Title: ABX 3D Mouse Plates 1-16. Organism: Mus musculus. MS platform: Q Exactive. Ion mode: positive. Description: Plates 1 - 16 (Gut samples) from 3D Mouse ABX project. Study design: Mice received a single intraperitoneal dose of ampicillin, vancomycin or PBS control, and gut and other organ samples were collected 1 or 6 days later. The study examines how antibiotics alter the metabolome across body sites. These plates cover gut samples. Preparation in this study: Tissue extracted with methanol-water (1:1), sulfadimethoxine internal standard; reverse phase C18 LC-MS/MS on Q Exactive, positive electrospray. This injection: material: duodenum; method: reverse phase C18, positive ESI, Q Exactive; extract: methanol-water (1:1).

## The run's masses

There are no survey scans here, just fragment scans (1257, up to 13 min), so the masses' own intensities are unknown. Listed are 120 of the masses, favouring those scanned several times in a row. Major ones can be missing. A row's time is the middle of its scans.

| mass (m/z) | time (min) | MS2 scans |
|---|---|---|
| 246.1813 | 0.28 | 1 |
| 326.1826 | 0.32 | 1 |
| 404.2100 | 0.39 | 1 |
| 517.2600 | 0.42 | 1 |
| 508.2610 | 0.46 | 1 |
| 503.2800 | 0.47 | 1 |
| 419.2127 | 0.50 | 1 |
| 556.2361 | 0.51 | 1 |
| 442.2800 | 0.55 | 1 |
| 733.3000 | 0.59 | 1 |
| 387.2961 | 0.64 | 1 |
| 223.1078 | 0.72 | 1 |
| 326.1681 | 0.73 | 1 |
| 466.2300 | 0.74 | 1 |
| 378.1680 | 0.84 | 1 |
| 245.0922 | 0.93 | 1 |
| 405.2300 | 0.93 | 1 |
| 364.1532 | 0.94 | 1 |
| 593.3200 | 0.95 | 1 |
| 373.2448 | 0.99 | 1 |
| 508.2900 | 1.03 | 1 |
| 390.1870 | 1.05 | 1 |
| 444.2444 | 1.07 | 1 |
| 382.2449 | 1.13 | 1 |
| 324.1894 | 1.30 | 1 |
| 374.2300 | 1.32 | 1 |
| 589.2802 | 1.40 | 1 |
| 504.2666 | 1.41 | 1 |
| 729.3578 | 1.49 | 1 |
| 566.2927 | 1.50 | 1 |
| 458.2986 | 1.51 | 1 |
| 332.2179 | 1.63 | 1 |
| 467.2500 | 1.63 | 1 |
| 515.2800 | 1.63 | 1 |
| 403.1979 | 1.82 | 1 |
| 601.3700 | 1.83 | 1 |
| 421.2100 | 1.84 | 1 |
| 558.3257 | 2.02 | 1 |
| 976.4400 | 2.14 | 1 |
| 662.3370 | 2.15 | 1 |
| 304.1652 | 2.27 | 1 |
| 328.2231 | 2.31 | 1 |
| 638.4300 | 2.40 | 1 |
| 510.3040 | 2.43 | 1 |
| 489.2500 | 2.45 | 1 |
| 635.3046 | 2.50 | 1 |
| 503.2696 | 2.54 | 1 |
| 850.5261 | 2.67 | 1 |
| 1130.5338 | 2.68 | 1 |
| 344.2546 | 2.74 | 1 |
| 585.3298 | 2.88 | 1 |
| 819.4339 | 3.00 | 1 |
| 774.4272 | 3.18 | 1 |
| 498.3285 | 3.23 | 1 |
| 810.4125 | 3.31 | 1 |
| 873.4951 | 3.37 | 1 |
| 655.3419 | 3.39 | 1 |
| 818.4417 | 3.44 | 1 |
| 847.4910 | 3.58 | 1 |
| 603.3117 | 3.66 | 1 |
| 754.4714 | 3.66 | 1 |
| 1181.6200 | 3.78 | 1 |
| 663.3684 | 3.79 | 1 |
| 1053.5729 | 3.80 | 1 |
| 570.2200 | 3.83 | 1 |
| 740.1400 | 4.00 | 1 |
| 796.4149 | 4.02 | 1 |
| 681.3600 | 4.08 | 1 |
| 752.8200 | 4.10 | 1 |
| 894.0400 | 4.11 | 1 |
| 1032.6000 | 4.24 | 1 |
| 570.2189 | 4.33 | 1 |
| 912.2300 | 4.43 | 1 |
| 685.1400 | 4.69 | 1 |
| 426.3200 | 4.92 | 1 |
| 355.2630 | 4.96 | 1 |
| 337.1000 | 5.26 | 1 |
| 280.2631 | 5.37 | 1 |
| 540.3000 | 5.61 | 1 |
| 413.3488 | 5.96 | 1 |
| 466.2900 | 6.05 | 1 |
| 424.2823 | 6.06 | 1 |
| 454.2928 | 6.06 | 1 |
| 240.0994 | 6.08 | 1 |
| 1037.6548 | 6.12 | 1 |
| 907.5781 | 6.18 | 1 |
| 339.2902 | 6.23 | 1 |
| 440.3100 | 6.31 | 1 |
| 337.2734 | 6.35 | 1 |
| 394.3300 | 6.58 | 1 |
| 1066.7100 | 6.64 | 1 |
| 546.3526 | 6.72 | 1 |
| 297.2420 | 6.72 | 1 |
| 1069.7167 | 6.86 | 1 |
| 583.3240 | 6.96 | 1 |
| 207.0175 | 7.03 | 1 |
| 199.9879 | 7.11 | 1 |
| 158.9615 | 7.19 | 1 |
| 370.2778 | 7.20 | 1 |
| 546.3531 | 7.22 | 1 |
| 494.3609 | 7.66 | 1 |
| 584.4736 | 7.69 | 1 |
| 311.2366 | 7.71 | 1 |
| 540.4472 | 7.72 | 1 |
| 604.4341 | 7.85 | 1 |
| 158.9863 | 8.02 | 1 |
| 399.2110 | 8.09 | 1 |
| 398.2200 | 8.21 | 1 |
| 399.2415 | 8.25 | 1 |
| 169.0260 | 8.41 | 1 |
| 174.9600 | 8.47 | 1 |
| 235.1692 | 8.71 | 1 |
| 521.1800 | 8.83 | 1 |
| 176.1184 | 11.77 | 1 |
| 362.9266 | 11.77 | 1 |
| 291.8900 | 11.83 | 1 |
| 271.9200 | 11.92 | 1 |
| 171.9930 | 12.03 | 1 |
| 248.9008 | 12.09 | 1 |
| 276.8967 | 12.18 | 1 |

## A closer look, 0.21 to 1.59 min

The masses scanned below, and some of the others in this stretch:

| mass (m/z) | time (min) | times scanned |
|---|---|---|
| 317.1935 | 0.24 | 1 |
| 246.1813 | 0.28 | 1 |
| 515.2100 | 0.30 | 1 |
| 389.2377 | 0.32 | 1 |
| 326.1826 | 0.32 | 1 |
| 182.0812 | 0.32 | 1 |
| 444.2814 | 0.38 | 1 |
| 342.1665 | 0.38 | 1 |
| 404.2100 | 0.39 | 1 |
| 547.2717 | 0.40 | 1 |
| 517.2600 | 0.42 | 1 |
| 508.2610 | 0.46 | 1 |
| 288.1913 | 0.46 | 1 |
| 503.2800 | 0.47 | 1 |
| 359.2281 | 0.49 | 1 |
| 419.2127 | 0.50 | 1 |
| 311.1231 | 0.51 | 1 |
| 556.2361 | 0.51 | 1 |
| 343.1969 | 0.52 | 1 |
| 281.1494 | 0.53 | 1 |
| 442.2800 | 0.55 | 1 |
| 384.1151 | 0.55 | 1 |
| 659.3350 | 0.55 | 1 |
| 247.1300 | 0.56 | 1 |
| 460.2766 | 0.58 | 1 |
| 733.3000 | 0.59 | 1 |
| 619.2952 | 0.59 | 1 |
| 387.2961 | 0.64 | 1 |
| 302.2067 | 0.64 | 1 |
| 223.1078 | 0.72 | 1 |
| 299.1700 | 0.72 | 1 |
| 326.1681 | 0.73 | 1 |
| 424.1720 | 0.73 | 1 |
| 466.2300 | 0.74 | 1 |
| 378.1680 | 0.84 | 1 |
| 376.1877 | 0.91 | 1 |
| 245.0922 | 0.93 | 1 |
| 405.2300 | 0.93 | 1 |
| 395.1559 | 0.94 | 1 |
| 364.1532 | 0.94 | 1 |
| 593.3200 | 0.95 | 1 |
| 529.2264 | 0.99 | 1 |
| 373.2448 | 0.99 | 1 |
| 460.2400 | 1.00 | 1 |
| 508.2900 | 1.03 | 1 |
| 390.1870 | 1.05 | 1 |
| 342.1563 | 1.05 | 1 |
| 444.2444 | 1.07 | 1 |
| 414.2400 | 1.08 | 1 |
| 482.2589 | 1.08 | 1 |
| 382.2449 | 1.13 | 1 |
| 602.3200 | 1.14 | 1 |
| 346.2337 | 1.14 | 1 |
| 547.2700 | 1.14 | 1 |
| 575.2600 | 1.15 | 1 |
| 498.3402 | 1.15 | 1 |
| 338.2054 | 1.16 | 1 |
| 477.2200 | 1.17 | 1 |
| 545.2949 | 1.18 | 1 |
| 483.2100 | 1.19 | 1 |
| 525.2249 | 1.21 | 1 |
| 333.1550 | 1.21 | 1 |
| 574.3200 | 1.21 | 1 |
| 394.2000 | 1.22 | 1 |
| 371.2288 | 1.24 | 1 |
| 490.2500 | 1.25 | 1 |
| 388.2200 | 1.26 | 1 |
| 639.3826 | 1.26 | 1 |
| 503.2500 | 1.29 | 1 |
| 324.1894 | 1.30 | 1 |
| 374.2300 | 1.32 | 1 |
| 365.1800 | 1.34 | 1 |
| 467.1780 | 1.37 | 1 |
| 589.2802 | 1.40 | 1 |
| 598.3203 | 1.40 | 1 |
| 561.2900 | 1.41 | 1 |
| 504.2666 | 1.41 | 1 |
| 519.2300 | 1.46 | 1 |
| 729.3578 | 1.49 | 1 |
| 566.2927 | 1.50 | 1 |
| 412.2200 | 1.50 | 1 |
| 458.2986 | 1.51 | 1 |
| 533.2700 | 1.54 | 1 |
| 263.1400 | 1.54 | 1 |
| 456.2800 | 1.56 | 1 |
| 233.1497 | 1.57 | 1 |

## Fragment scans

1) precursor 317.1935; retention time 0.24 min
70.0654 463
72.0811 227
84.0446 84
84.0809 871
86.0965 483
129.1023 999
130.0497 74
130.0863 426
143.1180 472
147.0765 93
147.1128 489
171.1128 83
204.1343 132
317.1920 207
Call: Candidate ion formulas, none certain: C12H25N6O4+, score 0.62. The first would be C12H24N6O4 as [M+H]+. Assuming C12H25N6O4+: peaks explained: 204.1343 C8H18N3O3+, 171.1128 C8H15N2O2+, 147.1128 C6H15N2O2+, 147.0765 C5H11N2O3+, 143.1180 C7H15N2O+, 130.0863 C6H12NO2+, 130.0497 C5H8NO3+, 86.0965 C5H12N+, 84.0809 C5H10N+, 84.0446 C4H6NO+, 72.0811 C4H10N+, 70.0654 C4H8N+. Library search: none.

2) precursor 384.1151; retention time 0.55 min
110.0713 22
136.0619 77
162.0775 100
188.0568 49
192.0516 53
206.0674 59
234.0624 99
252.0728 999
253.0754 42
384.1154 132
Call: Putatively S-N6-succinyladenosine (C14H17N5O8, [M+H]+): n1cn(C2OC(CO)C(O)C2O)c2ncnc(NC(CC(=O)O)C(=O)O)c12. (Purine nucleosides).
Peak assignments: 384.1154 C14H18N5O8+ precursor | 252.0728 C9H10N5O4+ (piece *n1cnc2c(NC(CC(=O)O)C(=O)O)ncnc21) | 234.0624 C9H8N5O3+ (loss of C5H10O5) | 206.0674 C8H8N5O2+ (loss of C6H10O6) | 192.0516 C7H6N5O2+ (loss of C7H12O6) | 188.0568 C8H6N5O+ (loss of C6H12O7) | 162.0775 C7H8N5+ | 136.0619 C5H6N5+ protonated adenine

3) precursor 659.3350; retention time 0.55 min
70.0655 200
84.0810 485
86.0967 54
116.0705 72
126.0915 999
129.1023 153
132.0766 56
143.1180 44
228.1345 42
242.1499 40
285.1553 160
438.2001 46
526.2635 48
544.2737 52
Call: Likely formula C27H46N8O11 ([M+H]+, ion C27H47N8O11+). (p = 0.94). Class: Polypeptides.
Peak assignments: 242.1499 C11H20N3O3+ | 228.1345 C10H18N3O3+ | 143.1180 C7H15N2O+ | 132.0766 C4H10N3O2+ | 126.0915 C7H12NO+ | 116.0705 C5H10NO2+ | 86.0967 C5H12N+ | 84.0810 C5H10N+ | 70.0655 C4H8N+

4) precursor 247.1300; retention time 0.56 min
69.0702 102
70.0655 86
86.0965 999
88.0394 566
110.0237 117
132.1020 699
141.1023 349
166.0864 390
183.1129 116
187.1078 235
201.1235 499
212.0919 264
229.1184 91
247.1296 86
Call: [M+H]+, C10H18N2O5, CC(C)CC(NC(=O)C(N)CC(=O)O)C(=O)O, aspartylleucine [level 2] A positional isomer or stereoisomer could give the same spectrum. Class: Carboxylic acids and derivatives.
Peak assignments: 247.1296 C10H19N2O5+ precursor | 229.1184 C10H17N2O4+ (loss of H2O) | 212.0919 C10H14NO4+ (loss of H2O + NH3) | 201.1235 C9H17N2O3+ (loss of CH2O2) | 187.1078 C8H15N2O3+ (loss of C2H4O2) | 183.1129 C9H15N2O2+ (loss of CH2O2 + H2O) | 166.0864 C9H12NO2+ | 141.1023 C7H13N2O+ (loss of C3H6O4) | 132.1020 C6H14NO2+ (loss of C4H5NO3) | 110.0237 C5H4NO2+ | 88.0394 C3H6NO2+ (loss of C7H13NO3) | 86.0965 C5H12N+ (loss of C5H7NO5) | 70.0655 C4H8N+ (loss of C6H11NO5) | 69.0702 C5H9+ (loss of C5H10N2O5)

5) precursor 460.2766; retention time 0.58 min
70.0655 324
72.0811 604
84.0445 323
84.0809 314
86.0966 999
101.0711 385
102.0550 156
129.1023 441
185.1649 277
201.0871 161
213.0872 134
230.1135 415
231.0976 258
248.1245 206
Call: The ion is C20H38N5O7+. This ion alone may not settle the call. (p = 0.91).
Peak assignments: 248.1245 C9H18N3O5+ | 231.0976 C9H15N2O5+ | 230.1135 C9H16N3O4+ | 213.0872 C9H13N2O4+ | 201.0871 C8H13N2O4+ | 185.1649 C10H21N2O+ | 102.0550 C4H8NO2+ | 101.0711 C4H9N2O+ | 86.0966 C5H12N+ | 84.0809 C5H10N+ | 84.0445 C4H6NO+ | 72.0811 C4H10N+ | 70.0655 C4H8N+

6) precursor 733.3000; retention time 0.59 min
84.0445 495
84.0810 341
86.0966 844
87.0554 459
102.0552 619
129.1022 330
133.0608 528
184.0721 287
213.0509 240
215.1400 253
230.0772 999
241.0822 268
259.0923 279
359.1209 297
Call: Likely formula C28H44N8O15 ([M+H]+, ion C28H45N8O15+). (p = 0.92). Class: Polypeptides.
Peak assignments: 259.0923 C10H15N2O6+ | 241.0822 C10H13N2O5+ | 230.0772 C8H12N3O5+ | 215.1400 C10H19N2O3+ | 213.0509 C8H9N2O5+ | 133.0608 C4H9N2O3+ | 102.0552 C4H8NO2+ | 87.0554 C3H7N2O+ | 86.0966 C5H12N+ | 84.0810 C5H10N+ | 84.0445 C4H6NO+

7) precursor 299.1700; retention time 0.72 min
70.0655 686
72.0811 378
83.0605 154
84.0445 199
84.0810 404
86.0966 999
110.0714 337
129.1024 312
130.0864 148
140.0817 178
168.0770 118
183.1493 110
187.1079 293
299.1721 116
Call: Tentative composition C13H23N4O4+. May be an in-source fragment. (p = 0.84).
Peak assignments: 299.1721 C13H23N4O4+ precursor | 187.1079 C8H15N2O3+ (loss of C5H8N2O) | 183.1493 C10H19N2O+ (loss of C3H4N2O3) | 168.0770 C7H10N3O2+ (loss of C6H13NO2) | 140.0817 C6H10N3O+ (loss of C7H13NO3) | 130.0864 C6H12NO2+ (loss of C7H11N3O2) | 110.0714 C5H8N3+ (loss of C8H15NO4) | 86.0966 C5H12N+ | 84.0810 C5H10N+ | 84.0445 C4H6NO+ | 83.0605 C4H7N2+ | 72.0811 C4H10N+ | 70.0655 C4H8N+

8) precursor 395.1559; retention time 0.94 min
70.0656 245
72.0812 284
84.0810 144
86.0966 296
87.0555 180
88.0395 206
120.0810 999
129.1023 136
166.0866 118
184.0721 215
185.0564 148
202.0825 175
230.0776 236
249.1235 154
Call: Likely formula C17H22N4O7 ([M+H]+, ion C17H23N4O7+). (p = 0.98). Class: Polypeptides.
Peak assignments: 249.1235 C13H17N2O3+ (loss of C4H6N2O4) | 230.0776 C8H12N3O5+ (loss of C9H11NO2) | 202.0825 C7H12N3O4+ (loss of C10H11NO3) | 185.0564 C7H9N2O4+ | 166.0866 C9H12NO2+ | 120.0810 C8H10N+ | 88.0395 C3H6NO2+ | 87.0555 C3H7N2O+ | 86.0966 C5H12N+ | 84.0810 C5H10N+ | 72.0812 C4H10N+ | 70.0656 C4H8N+
Possible structures for C17H22N4O7 [M+H]+ (probability): Asn-Asp-Phe, NC(=O)CC(N)C(=O)NC(CC(=O)O)C(=O)NC(Cc1ccccc1)C(=O)O: 46% | Asp-Asn-Phe, NC(=O)CC(NC(=O)C(N)CC(=O)O)C(=O)NC(Cc1ccccc1)C(=O)O: 7% | not listed: 47%

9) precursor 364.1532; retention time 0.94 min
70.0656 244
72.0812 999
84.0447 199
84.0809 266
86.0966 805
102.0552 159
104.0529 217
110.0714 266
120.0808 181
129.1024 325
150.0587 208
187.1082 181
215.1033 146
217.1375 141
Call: Likely formula C14H25N3O6S ([M+H]+, ion C14H26N3O6S+). (p = 0.96).
Peak assignments: 217.1375 C10H21N2OS+ (loss of C4H5NO5) | 215.1033 C9H15N2O4+ (loss of C5H11NO2S) | 187.1082 C8H15N2O3+ (loss of C6H11NO3S) | 150.0587 C5H12NO2S+ | 120.0808 C8H10N+ | 110.0714 C5H8N3+ | 104.0529 C4H10NS+ | 102.0552 C4H8NO2+ | 86.0966 C5H12N+ | 84.0809 C5H10N+ | 84.0447 C4H6NO+ | 72.0812 C4H10N+ | 70.0656 C4H8N+

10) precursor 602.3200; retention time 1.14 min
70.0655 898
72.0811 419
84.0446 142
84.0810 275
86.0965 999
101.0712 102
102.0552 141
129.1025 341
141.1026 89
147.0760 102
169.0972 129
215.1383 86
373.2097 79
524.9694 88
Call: By mass alone: 169.0972 C8H13N2O2+, 147.0760 C5H11N2O3+, 141.1026 C7H13N2O+, 102.0552 C4H8NO2+, 101.0712 C4H9N2O+, 86.0965 C5H12N+, 84.0810 C5H10N+, 84.0446 C4H6NO+, 72.0811 C4H10N+, 70.0655 C4H8N+. No confident formula. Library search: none.

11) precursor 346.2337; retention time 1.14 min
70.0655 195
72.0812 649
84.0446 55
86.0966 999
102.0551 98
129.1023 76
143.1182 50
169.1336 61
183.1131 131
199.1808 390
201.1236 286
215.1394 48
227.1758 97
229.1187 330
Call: Tentatively Leu-Thr-Ile, CCC(C)C(NC(=O)C(NC(=O)C(N)CC(C)C)C(C)O)C(=O)O or a related isomer (C16H31N3O5, [M+H]+). (p = 0.51). Class: Polypeptides.
Peak assignments: 229.1187 C10H17N2O4+ (loss of C6H15NO) | 227.1758 C12H23N2O2+ (loss of C4H9NO3) | 215.1394 C10H19N2O3+ (loss of C6H13NO2) | 201.1236 C9H17N2O3+ (loss of C7H15NO2) | 199.1808 C11H23N2O+ (loss of C5H9NO4) | 183.1131 C9H15N2O2+ (loss of C7H17NO3) | 169.1336 C9H17N2O+ (loss of C7H15NO4) | 143.1182 C7H15N2O+ | 102.0551 C4H8NO2+ | 86.0966 C5H12N+ | 84.0446 C4H6NO+ | 72.0812 C4H10N+ | 70.0655 C4H8N+

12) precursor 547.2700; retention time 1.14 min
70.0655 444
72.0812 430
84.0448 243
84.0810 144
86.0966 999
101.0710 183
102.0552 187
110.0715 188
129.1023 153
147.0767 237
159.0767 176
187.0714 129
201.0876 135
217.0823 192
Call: By mass alone: 159.0767 C6H11N2O3+, 147.0767 C5H11N2O3+, 110.0715 C5H8N3+, 102.0552 C4H8NO2+, 101.0710 C4H9N2O+, 86.0966 C5H12N+, 84.0810 C5H10N+, 84.0448 C4H6NO+, 72.0812 C4H10N+, 70.0655 C4H8N+. Candidate ion formulas, none certain: C21H43N2O14+, score 0.21. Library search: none.

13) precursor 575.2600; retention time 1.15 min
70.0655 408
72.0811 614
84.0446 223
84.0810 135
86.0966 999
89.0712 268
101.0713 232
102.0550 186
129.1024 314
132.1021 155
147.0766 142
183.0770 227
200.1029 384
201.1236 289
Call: By mass alone: 147.0766 C5H11N2O3+, 132.1021 C6H14NO2+, 102.0550 C4H8NO2+, 101.0713 C4H9N2O+, 89.0712 C3H9N2O+, 86.0966 C5H12N+, 84.0810 C5H10N+, 84.0446 C4H6NO+, 72.0811 C4H10N+, 70.0655 C4H8N+. No confident formula. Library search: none.

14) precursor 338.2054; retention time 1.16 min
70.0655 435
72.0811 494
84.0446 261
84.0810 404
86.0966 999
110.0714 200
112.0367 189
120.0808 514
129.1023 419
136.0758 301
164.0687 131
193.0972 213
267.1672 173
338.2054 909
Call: Tentative composition C15H29N3NaO4+. (p = 0.69).
Peak assignments: 338.2054 C15H29N3NaO4+ precursor | 267.1672 C12H24N2NaO3+ (loss of C3H5NO) | 164.0687 C7H11NNaO2+ (loss of C8H18N2O2) | 136.0758 C8H10NO+ | 120.0808 C8H10N+ | 112.0367 C3H7NNaO2+ | 110.0714 C5H8N3+ | 86.0966 C5H12N+ | 84.0810 C5H10N+ | 84.0446 C4H6NO+ | 72.0811 C4H10N+ | 70.0655 C4H8N+

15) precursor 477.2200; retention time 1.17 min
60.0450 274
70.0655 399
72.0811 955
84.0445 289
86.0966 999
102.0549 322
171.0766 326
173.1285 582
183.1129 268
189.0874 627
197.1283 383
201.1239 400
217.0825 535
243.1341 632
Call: Tentative composition C23H30N6NaO4+. This ion alone may not settle the call. (p = 0.70).
Peak assignments: 201.1239 C9H17N2O3+ | 197.1283 C10H17N2O2+ | 189.0874 C7H13N2O4+ | 183.1129 C9H15N2O2+ | 173.1285 C8H17N2O2+ | 171.0766 C7H11N2O3+ | 102.0549 C4H8NO2+ | 86.0966 C5H12N+ | 84.0445 C4H6NO+ | 72.0811 C4H10N+ | 70.0655 C4H8N+ | 60.0450 C2H6NO+

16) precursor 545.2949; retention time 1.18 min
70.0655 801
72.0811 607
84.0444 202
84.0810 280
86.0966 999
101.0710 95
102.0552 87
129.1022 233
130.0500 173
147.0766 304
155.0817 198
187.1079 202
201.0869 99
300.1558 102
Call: Likely formula C23H40N6O9 ([M+H]+, ion C23H41N6O9+). (p = 0.81). Class: Polypeptides. A better scan would help confirm this.
Peak assignments: 300.1558 C13H22N3O5+ | 201.0869 C8H13N2O4+ | 187.1079 C8H15N2O3+ | 155.0817 C7H11N2O2+ | 147.0766 C5H11N2O3+ | 130.0500 C5H8NO3+ | 102.0552 C4H8NO2+ | 101.0710 C4H9N2O+ | 86.0966 C5H12N+ | 84.0810 C5H10N+ | 84.0444 C4H6NO+ | 72.0811 C4H10N+ | 70.0655 C4H8N+

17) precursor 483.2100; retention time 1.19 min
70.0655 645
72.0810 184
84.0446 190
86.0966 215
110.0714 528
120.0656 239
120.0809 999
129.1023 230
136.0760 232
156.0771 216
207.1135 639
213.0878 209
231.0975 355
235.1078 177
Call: Likely formula C21H30N4O9 ([M+H]+, ion C21H31N4O9+). (p = 0.88).
Peak assignments: 235.1078 C12H15N2O3+ | 231.0975 C9H15N2O5+ | 213.0878 C9H13N2O4+ | 207.1135 C11H15N2O2+ | 156.0771 C6H10N3O2+ | 136.0760 C8H10NO+ | 120.0809 C8H10N+ | 120.0656 C4H10NO3+ | 110.0714 C5H8N3+ | 86.0966 C5H12N+ | 84.0446 C4H6NO+ | 72.0810 C4H10N+ | 70.0655 C4H8N+
Possible structures for C21H30N4O9 [M+H]+ (probability): CC(O)C(NC(=O)C(CCC(=O)O)NC(=O)C(Cc1ccccc1)NC(=O)C(N)CO)C(=O)O (in silico): 17% | not listed: 83%

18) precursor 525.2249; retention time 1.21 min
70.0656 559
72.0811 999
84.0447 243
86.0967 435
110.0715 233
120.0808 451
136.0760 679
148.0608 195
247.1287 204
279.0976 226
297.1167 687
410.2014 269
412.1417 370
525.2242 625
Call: By mass alone: 148.0608 C5H10NO4+, 136.0760 C8H10NO+, 120.0808 C8H10N+, 110.0715 C5H8N3+, 86.0967 C5H12N+, 84.0447 C4H6NO+, 72.0811 C4H10N+, 70.0656 C4H8N+. No confident formula. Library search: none.

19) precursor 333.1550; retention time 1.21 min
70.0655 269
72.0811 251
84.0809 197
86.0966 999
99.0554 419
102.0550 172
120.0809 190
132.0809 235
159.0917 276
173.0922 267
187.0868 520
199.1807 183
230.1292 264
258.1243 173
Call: [M+H]+ of C16H20N4O4; probably CC(N)C(=O)NC(Cc1c[nH]c2ccccc12)C(=O)NCC(=O)O or a near isomer. (p = 0.74).
Peak assignments: 258.1243 C14H16N3O2+ (loss of C2H5NO2) | 230.1292 C13H16N3O+ (loss of C3H5NO3) | 187.0868 C11H11N2O+ (loss of C5H10N2O3) | 173.0922 C7H13N2O3+ (loss of C9H8N2O) | 159.0917 C10H11N2+ (loss of C6H10N2O4) | 132.0809 C9H10N+ | 120.0809 C8H10N+ | 102.0550 C4H8NO2+ | 99.0554 C4H7N2O+ | 86.0966 C5H12N+ | 84.0809 C5H10N+ | 72.0811 C4H10N+ | 70.0655 C4H8N+

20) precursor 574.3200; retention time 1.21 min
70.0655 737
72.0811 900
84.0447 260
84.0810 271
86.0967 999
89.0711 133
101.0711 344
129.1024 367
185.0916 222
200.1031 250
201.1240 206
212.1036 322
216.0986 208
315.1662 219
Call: Tentative composition C24H44N7O9+. This spectrum alone may not be enough to confirm it. (p = 0.50).
Peak assignments: 212.1036 C9H14N3O3+ | 201.1240 C9H17N2O3+ | 200.1031 C8H14N3O3+ | 185.0916 C8H13N2O3+ | 101.0711 C4H9N2O+ | 89.0711 C3H9N2O+ | 86.0967 C5H12N+ | 84.0810 C5H10N+ | 84.0447 C4H6NO+ | 72.0811 C4H10N+ | 70.0655 C4H8N+

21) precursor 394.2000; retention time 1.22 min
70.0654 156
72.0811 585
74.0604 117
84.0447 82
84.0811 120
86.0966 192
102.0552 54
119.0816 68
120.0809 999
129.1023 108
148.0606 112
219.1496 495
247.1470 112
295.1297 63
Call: By mass alone: 148.0606 C5H10NO4+, 120.0809 C8H10N+, 119.0816 C4H11N2O2+, 102.0552 C4H8NO2+, 86.0966 C5H12N+, 84.0811 C5H10N+, 84.0447 C4H6NO+, 74.0604 C3H8NO+, 72.0811 C4H10N+, 70.0654 C4H8N+. Candidate ion formulas, none certain: C16H32N3O6S+, score 0.37. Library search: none.

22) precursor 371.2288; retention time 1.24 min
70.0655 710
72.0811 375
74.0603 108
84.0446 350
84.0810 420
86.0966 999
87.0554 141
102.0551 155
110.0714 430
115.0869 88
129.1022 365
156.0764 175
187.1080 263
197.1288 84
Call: Likely formula C17H30N4O5 ([M+H]+, ion C17H31N4O5+). A better scan would help confirm this. (p = 0.88).
Peak assignments: 197.1288 C10H17N2O2+ (loss of C7H14N2O3) | 187.1080 C8H15N2O3+ (loss of C9H16N2O2) | 156.0764 C6H10N3O2+ | 115.0869 C5H11N2O+ | 110.0714 C5H8N3+ | 102.0551 C4H8NO2+ | 87.0554 C3H7N2O+ | 86.0966 C5H12N+ | 84.0810 C5H10N+ | 84.0446 C4H6NO+ | 74.0603 C3H8NO+ | 72.0811 C4H10N+ | 70.0655 C4H8N+

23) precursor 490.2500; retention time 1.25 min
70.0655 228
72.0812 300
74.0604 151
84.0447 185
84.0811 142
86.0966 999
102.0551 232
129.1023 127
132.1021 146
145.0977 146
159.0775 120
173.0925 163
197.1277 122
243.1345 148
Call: Tentative composition C20H36N5O9+. This ion alone may not settle the call. (p = 0.76).
Peak assignments: 243.1345 C11H19N2O4+ | 173.0925 C7H13N2O3+ | 159.0775 C6H11N2O3+ | 145.0977 C6H13N2O2+ | 132.1021 C6H14NO2+ | 102.0551 C4H8NO2+ | 86.0966 C5H12N+ | 84.0811 C5H10N+ | 84.0447 C4H6NO+ | 74.0604 C3H8NO+ | 72.0812 C4H10N+ | 70.0655 C4H8N+

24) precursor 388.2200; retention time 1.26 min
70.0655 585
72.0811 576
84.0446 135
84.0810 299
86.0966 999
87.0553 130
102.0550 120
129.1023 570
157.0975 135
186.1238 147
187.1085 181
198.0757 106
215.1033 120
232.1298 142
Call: Likely formula C16H29N5O6 ([M+H]+, ion C16H30N5O6+). (p = 0.85). Class: Polypeptides.
Peak assignments: 232.1298 C9H18N3O4+ (loss of C7H12N2O2) | 215.1033 C9H15N2O4+ (loss of C7H15N3O2) | 198.0757 C9H12NO4+ (loss of C7H18N4O2) | 187.1085 C8H15N2O3+ | 186.1238 C8H16N3O2+ | 157.0975 C7H13N2O2+ | 102.0550 C4H8NO2+ | 87.0553 C3H7N2O+ | 86.0966 C5H12N+ | 84.0810 C5H10N+ | 84.0446 C4H6NO+ | 72.0811 C4H10N+ | 70.0655 C4H8N+

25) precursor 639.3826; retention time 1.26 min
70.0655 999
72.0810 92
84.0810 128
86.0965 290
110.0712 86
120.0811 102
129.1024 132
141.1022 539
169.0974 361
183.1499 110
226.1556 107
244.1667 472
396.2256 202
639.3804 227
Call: Tentatively CC(C)CC(NC(=O)C1CCCN1C(=O)C(C)N)C(=O)NC(CC(N)=O)C(=O)N1CCCC1C(=O)NC(CCCCN)C(=O)O or a related isomer (C29H50N8O8, [M+H]+). (p = 0.52). Class: Peptidomimetics.
Peak assignments: 639.3804 C29H51N8O8+ precursor | 226.1556 C11H20N3O2+ | 183.1499 C10H19N2O+ | 169.0974 C8H13N2O2+ | 141.1022 C7H13N2O+ | 120.0811 C8H10N+ | 110.0712 C5H8N3+ | 86.0965 C5H12N+ | 84.0810 C5H10N+ | 72.0810 C4H10N+ | 70.0655 C4H8N+
Possible structures for C29H50N8O8 [M+H]+ (probability): CC(C)CC(NC(=O)C1CCCN1C(=O)C(C)N)C(=O)NC(CC(N)=O)C(=O)N1CCCC1C(=O)NC(CCCCN)C(=O)O: 28% | not listed: 72%

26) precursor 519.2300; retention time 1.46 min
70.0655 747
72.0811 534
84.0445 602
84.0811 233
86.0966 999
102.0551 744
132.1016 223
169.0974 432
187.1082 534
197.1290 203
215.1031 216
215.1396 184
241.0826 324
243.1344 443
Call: Likely formula C21H34N4O11 ([M+H]+, ion C21H35N4O11+). (p = 0.96).
Peak assignments: 243.1344 C11H19N2O4+ | 241.0826 C10H13N2O5+ | 215.1396 C10H19N2O3+ | 215.1031 C9H15N2O4+ | 197.1290 C10H17N2O2+ | 187.1082 C8H15N2O3+ | 169.0974 C8H13N2O2+ | 132.1016 C6H14NO2+ | 102.0551 C4H8NO2+ | 86.0966 C5H12N+ | 84.0811 C5H10N+ | 84.0445 C4H6NO+ | 72.0811 C4H10N+ | 70.0655 C4H8N+
Possible structures for C21H34N4O11 [M+H]+ (probability): CC(C)CC(NC(=O)C(CCC(=O)O)NC(=O)C(CCC(=O)O)NC(=O)C(N)CCC(=O)O)C(=O)O (in silico): 9% | CCC(C)C(NC(=O)C(CCC(=O)O)NC(=O)C(CCC(=O)O)NC(=O)C(N)CCC(=O)O)C(=O)O (in silico): 6% | not listed: 85%

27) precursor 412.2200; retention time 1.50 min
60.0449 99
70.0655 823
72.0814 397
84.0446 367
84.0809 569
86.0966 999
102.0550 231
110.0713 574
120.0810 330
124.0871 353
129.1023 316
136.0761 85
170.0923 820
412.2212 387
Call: By mass alone: 170.0923 C7H12N3O2+, 136.0761 C8H10NO+, 124.0871 C6H10N3+, 120.0810 C8H10N+, 110.0713 C5H8N3+, 102.0550 C4H8NO2+, 86.0966 C5H12N+, 84.0809 C5H10N+, 84.0446 C4H6NO+, 72.0814 C4H10N+, 70.0655 C4H8N+, 60.0449 C2H6NO+. No confident formula. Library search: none.

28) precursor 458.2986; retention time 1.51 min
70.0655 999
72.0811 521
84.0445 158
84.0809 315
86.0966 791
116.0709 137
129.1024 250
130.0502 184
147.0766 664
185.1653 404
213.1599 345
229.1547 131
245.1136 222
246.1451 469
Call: By mass alone: 147.0766 C5H11N2O3+, 130.0502 C5H8NO3+, 116.0709 C5H10NO2+, 86.0966 C5H12N+, 84.0809 C5H10N+, 84.0445 C4H6NO+, 72.0811 C4H10N+, 70.0655 C4H8N+. No confident formula. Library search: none.

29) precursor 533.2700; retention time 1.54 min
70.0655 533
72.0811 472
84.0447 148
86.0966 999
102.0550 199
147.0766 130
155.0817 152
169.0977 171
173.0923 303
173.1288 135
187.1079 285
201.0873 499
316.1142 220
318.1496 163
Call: By mass alone: 173.1288 C8H17N2O2+, 173.0923 C7H13N2O3+, 169.0977 C8H13N2O2+, 155.0817 C7H11N2O2+, 147.0766 C5H11N2O3+, 102.0550 C4H8NO2+, 86.0966 C5H12N+, 84.0447 C4H6NO+, 72.0811 C4H10N+, 70.0655 C4H8N+. No confident formula. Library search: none.

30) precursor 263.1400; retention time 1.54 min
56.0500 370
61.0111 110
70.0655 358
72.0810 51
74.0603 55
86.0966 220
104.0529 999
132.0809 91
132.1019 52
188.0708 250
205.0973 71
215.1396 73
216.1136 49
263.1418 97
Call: Tentative composition C14H19N2O3+. A better scan would help confirm this. (p = 0.83).
Peak assignments: 263.1418 C14H19N2O3+ precursor | 205.0973 C11H13N2O2+ (loss of C3H6O) | 188.0708 C11H10NO2+ (loss of C3H9NO) | 132.1019 C6H14NO2+ (loss of C8H5NO) | 132.0809 C9H10N+ (loss of C5H9NO3) | 86.0966 C5H12N+ (loss of C9H7NO3) | 74.0603 C3H8NO+ (loss of C11H11NO2) | 72.0810 C4H10N+ (loss of C10H9NO3) | 70.0655 C4H8N+ (loss of C10H11NO3) | 56.0500 C3H6N+
Possible structures for C14H18N2O3 [M+H]+ (probability): Prolylyphenylalanine, O=C(O)C(Cc1ccccc1)NC(=O)C1CCCN1: 16% | not listed: 84%

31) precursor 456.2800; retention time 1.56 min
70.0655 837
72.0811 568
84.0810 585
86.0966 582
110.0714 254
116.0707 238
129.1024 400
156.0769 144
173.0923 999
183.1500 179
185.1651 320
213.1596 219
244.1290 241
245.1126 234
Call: Tentative composition C21H38N5O6+. (p = 0.65).
Peak assignments: 245.1126 C10H17N2O5+ | 244.1290 C10H18N3O4+ | 213.1596 C11H21N2O2+ | 185.1651 C10H21N2O+ | 183.1500 C10H19N2O+ | 173.0923 C7H13N2O3+ | 156.0769 C6H10N3O2+ | 116.0707 C5H10NO2+ | 110.0714 C5H8N3+ | 86.0966 C5H12N+ | 84.0810 C5H10N+ | 72.0811 C4H10N+ | 70.0655 C4H8N+

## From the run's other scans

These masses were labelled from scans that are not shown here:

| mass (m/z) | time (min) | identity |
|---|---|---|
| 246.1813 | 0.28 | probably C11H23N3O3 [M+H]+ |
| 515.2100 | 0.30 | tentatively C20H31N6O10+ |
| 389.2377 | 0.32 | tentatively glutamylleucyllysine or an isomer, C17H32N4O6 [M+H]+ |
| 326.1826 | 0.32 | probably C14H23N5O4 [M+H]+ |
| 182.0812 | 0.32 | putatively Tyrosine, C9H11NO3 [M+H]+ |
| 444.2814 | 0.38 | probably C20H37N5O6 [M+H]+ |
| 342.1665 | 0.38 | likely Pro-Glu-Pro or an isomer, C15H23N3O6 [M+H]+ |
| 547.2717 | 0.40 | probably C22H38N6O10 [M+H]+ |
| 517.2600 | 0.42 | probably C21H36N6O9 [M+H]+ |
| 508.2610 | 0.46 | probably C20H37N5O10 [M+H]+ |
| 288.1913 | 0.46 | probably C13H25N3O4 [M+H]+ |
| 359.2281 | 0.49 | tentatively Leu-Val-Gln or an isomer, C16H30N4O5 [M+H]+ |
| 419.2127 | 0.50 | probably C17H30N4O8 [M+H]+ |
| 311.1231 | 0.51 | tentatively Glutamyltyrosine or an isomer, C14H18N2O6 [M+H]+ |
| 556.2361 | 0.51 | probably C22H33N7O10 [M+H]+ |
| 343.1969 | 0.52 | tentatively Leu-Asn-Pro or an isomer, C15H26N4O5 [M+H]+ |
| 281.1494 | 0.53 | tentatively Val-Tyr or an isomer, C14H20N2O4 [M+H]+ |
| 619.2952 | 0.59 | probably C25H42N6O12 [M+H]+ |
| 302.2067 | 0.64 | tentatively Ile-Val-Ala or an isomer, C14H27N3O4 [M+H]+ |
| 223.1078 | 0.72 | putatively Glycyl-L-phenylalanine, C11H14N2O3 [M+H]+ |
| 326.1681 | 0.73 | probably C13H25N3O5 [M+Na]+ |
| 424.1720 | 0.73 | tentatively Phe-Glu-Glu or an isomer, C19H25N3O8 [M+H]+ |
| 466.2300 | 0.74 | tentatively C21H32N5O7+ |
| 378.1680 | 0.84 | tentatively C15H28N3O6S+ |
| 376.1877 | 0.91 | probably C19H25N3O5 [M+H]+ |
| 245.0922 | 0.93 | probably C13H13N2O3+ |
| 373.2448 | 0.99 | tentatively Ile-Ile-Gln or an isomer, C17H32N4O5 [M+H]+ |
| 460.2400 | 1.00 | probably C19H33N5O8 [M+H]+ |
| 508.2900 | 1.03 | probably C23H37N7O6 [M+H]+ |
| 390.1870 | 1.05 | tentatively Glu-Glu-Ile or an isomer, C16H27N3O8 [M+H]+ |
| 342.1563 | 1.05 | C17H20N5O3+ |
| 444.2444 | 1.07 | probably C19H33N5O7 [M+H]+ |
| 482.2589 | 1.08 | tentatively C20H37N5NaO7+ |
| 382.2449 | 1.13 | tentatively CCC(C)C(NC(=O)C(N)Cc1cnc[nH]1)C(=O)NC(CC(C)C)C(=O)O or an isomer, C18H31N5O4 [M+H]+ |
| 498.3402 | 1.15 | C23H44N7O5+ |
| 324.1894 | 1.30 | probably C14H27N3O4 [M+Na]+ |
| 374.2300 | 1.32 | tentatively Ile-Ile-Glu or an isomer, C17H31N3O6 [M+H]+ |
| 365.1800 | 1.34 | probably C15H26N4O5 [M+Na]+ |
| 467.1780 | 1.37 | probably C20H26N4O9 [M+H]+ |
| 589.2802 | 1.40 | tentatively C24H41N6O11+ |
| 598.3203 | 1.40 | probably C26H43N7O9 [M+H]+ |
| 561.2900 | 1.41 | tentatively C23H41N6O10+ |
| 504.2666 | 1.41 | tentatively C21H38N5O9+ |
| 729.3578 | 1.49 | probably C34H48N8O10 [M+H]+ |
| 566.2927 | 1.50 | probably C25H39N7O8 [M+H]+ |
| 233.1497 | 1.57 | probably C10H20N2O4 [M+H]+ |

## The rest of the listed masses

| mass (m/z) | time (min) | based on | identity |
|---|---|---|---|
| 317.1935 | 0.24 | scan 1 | unknown |
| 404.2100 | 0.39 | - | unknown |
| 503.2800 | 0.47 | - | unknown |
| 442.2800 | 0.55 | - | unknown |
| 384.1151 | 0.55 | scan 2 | putatively S-N6-succinyladenosine, C14H17N5O8 [M+H]+ |
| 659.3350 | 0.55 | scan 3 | probably C27H46N8O11 [M+H]+ |
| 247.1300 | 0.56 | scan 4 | putatively aspartylleucine or an isomer, C10H18N2O5 [M+H]+ |
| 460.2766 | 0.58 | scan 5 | probably C20H38N5O7+ |
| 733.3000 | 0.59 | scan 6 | probably C28H44N8O15 [M+H]+ |
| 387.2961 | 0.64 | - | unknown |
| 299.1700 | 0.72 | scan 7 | tentatively C13H23N4O4+ |
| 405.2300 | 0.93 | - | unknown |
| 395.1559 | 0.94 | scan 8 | probably C17H22N4O7 [M+H]+ |
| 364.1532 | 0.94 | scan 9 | probably C14H25N3O6S [M+H]+ |
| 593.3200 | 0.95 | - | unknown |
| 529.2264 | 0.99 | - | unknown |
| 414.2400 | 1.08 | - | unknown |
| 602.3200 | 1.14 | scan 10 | unknown |
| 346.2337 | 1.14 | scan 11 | tentatively Leu-Thr-Ile or an isomer, C16H31N3O5 [M+H]+ |
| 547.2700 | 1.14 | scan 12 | unknown |
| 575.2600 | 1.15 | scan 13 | unknown |
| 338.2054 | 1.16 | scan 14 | tentatively C15H29N3NaO4+ |
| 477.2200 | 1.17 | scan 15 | tentatively C23H30N6NaO4+ |
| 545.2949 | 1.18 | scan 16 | probably C23H40N6O9 [M+H]+ |
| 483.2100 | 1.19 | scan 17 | probably C21H30N4O9 [M+H]+ |
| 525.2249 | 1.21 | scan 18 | unknown |
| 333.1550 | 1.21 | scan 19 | likely CC(N)C(=O)NC(Cc1c[nH]c2ccccc12)C(=O)NCC(=O)O or an isomer, C16H20N4O4 [M+H]+ |
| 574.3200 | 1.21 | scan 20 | tentatively C24H44N7O9+ |
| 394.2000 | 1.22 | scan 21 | unknown |
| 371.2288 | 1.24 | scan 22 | probably C17H30N4O5 [M+H]+ |
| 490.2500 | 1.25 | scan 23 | tentatively C20H36N5O9+ |
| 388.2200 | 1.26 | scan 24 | probably C16H29N5O6 [M+H]+ |
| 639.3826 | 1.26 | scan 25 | tentatively CC(C)CC(NC(=O)C1CCCN1C(=O)C(C)N)C(=O)NC(CC(N)=O)C(=O)N1CCCC1C(=O)NC(CCCCN)C(=O)O or an isomer, C29H50N8O8 [M+H]+ |
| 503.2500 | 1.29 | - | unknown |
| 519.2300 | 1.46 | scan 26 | probably C21H34N4O11 [M+H]+ |
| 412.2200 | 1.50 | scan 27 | unknown |
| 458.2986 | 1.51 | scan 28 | unknown |
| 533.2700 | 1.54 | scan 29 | unknown |
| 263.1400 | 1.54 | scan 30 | tentatively C14H19N2O3+ |
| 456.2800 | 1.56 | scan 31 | tentatively C21H38N5O6+ |